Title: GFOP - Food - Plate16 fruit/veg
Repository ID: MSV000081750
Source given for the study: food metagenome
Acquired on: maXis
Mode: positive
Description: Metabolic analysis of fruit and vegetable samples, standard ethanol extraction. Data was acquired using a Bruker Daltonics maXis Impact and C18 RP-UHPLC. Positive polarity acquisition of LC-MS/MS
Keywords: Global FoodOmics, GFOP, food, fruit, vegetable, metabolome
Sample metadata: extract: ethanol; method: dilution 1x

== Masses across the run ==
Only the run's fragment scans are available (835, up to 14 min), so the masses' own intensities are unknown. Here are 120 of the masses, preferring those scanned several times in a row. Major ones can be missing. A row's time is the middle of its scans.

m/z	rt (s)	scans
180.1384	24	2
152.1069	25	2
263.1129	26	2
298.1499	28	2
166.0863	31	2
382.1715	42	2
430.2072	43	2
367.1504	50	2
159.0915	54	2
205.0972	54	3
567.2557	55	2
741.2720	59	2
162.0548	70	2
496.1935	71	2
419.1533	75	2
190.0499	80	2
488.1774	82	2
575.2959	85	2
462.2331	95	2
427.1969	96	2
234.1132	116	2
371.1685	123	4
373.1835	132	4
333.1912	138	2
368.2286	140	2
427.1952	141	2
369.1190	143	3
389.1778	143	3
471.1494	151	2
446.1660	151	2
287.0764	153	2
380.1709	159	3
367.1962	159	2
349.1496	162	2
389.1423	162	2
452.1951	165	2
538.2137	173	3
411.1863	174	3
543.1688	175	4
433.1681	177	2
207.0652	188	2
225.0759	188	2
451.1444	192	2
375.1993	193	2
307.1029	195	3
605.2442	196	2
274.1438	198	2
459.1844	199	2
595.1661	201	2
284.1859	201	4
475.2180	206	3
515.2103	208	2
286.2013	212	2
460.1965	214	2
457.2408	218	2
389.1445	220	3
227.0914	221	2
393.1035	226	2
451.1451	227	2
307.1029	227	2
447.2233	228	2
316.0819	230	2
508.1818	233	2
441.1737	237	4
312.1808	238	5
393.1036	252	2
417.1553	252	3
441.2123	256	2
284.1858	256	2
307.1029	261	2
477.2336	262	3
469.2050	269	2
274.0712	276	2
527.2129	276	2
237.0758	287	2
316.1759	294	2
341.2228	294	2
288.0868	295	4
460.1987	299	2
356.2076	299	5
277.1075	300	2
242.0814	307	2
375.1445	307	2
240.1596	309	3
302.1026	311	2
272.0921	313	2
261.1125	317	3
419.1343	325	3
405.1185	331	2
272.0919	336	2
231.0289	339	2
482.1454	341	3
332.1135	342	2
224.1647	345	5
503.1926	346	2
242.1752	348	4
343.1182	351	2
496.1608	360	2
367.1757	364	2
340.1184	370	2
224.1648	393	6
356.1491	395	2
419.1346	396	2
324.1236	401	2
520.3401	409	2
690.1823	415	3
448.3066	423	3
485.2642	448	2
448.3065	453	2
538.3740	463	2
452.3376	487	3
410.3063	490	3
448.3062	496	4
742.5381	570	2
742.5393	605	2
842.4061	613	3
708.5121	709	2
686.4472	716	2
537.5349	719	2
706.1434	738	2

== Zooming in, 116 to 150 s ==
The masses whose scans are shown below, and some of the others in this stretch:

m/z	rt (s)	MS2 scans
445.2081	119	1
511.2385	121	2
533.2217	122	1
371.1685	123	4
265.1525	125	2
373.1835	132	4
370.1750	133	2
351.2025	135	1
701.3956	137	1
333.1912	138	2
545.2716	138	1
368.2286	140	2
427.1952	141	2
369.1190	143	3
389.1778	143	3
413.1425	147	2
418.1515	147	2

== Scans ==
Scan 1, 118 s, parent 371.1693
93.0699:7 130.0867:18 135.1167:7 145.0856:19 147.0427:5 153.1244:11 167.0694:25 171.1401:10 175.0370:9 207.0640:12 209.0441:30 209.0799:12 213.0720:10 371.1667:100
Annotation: Best ion formula, uncertain: C16H28NaO8+. This scan alone may not settle the call.

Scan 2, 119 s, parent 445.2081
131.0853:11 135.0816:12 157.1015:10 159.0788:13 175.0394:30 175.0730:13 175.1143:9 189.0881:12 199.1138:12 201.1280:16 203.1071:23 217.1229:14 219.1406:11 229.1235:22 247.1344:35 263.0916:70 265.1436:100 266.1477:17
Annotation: Neutral losses: C6H12O6 to 265.1436. Tentatively dihydrophaseic acid 4-O-glucoside, CC(C=CC1(O)C2(C)COC1(C)CC(OC1OC(CO)C(O)C(O)C1O)C2)=CC(=O)O or a related isomer (C21H32O10, [M+H]+).

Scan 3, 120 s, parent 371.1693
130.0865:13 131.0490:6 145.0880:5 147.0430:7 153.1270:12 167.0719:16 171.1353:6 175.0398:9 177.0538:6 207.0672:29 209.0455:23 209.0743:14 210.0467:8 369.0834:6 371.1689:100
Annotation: Best ion formula, uncertain: C16H28NaO8+. This scan alone may not settle the call.

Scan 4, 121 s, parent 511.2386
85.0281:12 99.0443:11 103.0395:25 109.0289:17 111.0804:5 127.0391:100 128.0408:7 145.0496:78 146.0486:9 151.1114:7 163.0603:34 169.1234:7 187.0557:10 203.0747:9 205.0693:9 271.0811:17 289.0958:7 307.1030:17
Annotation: Likely formula C22H38O13 ([M+H]+, ion C22H39O13+).

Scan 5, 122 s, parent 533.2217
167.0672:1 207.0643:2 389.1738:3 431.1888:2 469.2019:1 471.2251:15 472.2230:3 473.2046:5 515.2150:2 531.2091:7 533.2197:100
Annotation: Comes out with scan 4, and the two masses fit one molecule, C22H38O13, as [M+H]+ there and [M+Na]+ here. The ion is then C22H38NaO13+.

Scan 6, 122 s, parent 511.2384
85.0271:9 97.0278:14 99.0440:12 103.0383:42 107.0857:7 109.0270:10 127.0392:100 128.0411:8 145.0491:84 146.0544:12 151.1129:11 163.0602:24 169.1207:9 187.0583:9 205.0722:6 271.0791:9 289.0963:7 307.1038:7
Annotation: Likely formula C22H38O13 ([M+H]+, ion C22H39O13+).

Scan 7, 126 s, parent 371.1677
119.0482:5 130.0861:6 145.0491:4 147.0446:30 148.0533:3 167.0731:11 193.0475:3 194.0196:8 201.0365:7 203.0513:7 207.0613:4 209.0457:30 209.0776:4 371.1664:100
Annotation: Ion formula C16H28NaO8+; adduct and structure open. This scan alone may not settle the call.

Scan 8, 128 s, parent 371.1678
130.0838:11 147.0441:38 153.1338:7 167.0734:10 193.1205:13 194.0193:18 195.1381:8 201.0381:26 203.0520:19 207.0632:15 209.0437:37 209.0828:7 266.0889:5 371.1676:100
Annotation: Likely formula C16H28O8 ([M+Na]+, ion C16H28NaO8+).

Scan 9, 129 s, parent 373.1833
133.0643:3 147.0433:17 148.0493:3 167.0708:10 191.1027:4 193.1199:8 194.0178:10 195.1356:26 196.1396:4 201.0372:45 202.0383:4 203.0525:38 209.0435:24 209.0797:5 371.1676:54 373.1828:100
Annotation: Neutral losses: C6H12O6 to 193.1199. Likely formula C16H30O8 ([M+Na]+, ion C16H30NaO8+). Likely class: Fatty Acyls.

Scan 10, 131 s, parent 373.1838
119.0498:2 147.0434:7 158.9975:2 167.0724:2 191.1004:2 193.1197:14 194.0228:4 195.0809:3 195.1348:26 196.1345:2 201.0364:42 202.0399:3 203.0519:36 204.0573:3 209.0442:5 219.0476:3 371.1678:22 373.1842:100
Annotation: Fragment formulas: 203.0519 C6H12NaO6+, 201.0364 C6H10NaO6+. Likely formula C16H30O8 ([M+Na]+, ion C16H30NaO8+). Likely class: Fatty Acyls.

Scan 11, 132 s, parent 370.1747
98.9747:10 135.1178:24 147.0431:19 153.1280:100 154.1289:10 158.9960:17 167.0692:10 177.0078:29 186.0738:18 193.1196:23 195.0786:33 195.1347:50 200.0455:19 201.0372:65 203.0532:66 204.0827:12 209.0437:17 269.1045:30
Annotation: No annotation.

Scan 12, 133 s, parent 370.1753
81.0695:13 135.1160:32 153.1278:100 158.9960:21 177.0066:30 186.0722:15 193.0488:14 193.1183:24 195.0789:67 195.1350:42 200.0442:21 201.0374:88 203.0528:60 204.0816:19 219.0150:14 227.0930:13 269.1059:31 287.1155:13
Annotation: By mass alone: 153.1278 C10H17O+, 81.0695 C6H9+.

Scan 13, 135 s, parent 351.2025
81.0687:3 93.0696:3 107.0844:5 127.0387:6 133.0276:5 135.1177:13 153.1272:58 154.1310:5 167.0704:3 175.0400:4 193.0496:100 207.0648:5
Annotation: Comes out with scan 9, and together they fit one molecule, C16H30O8, as [M+Na]+ there and [M+H]+ here. Going by this scan only: By mass alone: 153.1272 C10H17O+, 127.0387 C6H7O3+. Tentative formulas, best first: C17H27N4O4+, score 0.18.

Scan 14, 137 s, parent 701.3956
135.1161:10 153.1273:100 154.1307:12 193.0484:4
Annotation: By mass alone: 153.1273 C10H17O+, 135.1161 C10H15+.

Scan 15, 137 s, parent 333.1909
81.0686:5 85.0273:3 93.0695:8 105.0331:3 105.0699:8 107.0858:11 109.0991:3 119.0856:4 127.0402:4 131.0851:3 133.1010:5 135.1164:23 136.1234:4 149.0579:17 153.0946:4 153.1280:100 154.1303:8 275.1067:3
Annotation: Likely formula C16H28O7 ([M+H]+, ion C16H29O7+).

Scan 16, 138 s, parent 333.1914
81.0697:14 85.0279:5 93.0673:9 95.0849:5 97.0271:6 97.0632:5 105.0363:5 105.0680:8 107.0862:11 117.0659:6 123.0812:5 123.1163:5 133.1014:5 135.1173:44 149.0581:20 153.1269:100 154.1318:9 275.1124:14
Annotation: Fragment formulas: 153.1269 C10H17O+, 135.1173 C10H15+. Likely formula C16H28O7 ([M+H]+, ion C16H29O7+).

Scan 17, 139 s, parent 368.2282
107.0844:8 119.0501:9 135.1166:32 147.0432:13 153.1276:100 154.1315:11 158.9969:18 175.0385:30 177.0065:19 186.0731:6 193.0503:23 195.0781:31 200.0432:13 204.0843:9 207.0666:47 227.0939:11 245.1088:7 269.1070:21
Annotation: Best ion formula, uncertain: C16H34NO8+. This ion alone may not settle the call.

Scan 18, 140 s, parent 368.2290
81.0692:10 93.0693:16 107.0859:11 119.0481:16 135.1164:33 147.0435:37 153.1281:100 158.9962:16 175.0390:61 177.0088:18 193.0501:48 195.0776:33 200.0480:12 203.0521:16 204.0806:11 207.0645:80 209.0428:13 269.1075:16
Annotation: By mass alone: 135.1164 C10H15+, 107.0859 C8H11+, 93.0693 C7H9+, 81.0692 C6H9+.

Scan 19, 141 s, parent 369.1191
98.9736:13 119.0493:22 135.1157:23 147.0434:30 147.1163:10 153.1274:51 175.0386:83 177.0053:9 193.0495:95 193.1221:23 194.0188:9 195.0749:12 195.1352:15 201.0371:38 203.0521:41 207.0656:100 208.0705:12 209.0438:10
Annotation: Assigned product ions: 207.0656 C11H11O4+, 193.0495 C10H9O4+, 175.0386 C10H7O3+, 153.1274 C10H17O+. Ion formula C17H21O9+; adduct and structure open.
Possible structures for C17H22O10 [M+H-H2O]+ (probability): Sinapoylhexoside, COc1cc(C=CC(=O)OC2OC(CO)C(O)C(O)C2O)cc(OC)c1O 6%; COc1cc(C=CC(=O)OCC(O)C(O)C(O)C(O)C=O)cc(OC)c1O 4%; something else 90%

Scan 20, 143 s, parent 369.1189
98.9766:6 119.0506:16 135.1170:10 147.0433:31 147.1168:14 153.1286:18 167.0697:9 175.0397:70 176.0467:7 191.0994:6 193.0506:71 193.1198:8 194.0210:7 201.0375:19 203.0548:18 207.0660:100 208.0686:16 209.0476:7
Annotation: Neutral losses: C6H10O5 to 207.0660. Ion formula C17H21O9+; adduct and structure open. This scan alone may not settle the call.

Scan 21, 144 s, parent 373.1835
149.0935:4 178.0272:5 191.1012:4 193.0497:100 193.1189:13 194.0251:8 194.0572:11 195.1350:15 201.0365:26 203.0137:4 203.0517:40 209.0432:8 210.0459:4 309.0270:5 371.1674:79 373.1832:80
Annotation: Neutral losses: C6H12O6 to 193.1189. Likely formula C16H30O8 ([M+Na]+, ion C16H30NaO8+). This scan alone may not settle the call.

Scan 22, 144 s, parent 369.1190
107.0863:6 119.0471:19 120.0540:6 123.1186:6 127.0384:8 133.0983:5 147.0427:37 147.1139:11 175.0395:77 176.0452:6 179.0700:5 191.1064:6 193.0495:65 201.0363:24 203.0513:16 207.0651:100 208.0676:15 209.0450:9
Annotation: Neutral losses: C6H10O5 to 207.0651. Likely formula C17H20O9 ([M+H]+, ion C17H21O9+). This scan alone may not settle the call.
Possible structures for C17H20O9 [M+H]+ (probability): 3-O-Feruloylquinic acid, COc1cc(C=CC(=O)OC2CC(O)(C(=O)O)CC(O)C2O)ccc1O 18%; Methyl chlorogenate, COC(=O)C1(O)CC(O)C(O)C(OC(=O)C=Cc2ccc(O)c(O)c2)C1 7%; something else 75%

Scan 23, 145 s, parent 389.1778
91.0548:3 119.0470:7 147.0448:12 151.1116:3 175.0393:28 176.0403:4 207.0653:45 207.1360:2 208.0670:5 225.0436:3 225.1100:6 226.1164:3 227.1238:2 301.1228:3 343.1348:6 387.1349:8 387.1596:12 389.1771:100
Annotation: Neutral losses: C2H6O to 343.1348. By mass alone: 151.1116 C10H15O+, 91.0548 C7H7+.

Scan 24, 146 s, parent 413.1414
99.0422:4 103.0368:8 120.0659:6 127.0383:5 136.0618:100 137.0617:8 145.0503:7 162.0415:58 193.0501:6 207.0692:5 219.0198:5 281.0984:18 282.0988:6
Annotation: Diagnostic: 136.0618 protonated adenine. Formula C15H20N6O8, ion [M+H]+. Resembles N6-Threonylcarbamoyladenosine (CC(O)C(NC(=O)Nc1ncnc2c1ncn2C1OC(CO)C(O)C1O)C(=O)O) but not peak for peak; possibly an isomer.

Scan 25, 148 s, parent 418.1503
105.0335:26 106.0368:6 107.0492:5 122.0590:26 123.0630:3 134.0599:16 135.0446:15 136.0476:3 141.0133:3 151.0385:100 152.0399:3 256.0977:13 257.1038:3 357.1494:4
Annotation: Ion formula C21H24NO8+; adduct and structure open.

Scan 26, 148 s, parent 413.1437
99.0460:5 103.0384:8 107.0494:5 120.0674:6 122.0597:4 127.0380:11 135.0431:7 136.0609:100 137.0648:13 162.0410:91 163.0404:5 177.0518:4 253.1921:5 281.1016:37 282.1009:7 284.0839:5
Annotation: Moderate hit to N6-Threonylcarbamoyladenosine, CC(O)C(NC(=O)Nc1ncnc2c1ncn2C1OC(CO)C(O)C1O)C(=O)O; C15H20N6O8 as [M+H]+. The formula is firmer than the structure.

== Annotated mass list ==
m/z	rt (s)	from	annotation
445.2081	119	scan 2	tentatively dihydrophaseic acid 4-O-glucoside or an isomer, C21H32O10 [M+H]+
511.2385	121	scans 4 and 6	probably C22H38O13 [M+H]+
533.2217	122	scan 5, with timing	probably [M+Na]+ of the molecule that gives 511.2385 (C22H38O13)
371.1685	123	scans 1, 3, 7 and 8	probably C16H28O8 [M+Na]+
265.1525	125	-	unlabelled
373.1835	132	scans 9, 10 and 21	probably C16H30O8 [M+Na]+
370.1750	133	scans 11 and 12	unlabelled
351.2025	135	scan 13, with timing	probably [M+H]+ of the molecule that gives 373.1835 (C16H30O8)
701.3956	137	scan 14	unlabelled
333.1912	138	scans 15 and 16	probably C16H28O7 [M+H]+
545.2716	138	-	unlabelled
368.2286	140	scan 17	tentatively C16H34NO8+
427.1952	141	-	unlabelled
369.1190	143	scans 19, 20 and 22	probably C17H20O9 [M+H]+
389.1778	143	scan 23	unlabelled
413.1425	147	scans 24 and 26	tentatively N6-Threonylcarbamoyladenosine or an isomer, C15H20N6O8 [M+H]+
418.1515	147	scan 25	C21H24NO8+

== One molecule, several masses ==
- At 121 s, 2 masses probably come from one molecule, C22H38O13: 511.2385 [M+H]+ and 533.2217 [M+Na]+.
- At 132 s, 2 masses probably come from one molecule, C16H30O8: 373.1835 [M+Na]+ and 351.2025 [M+H]+.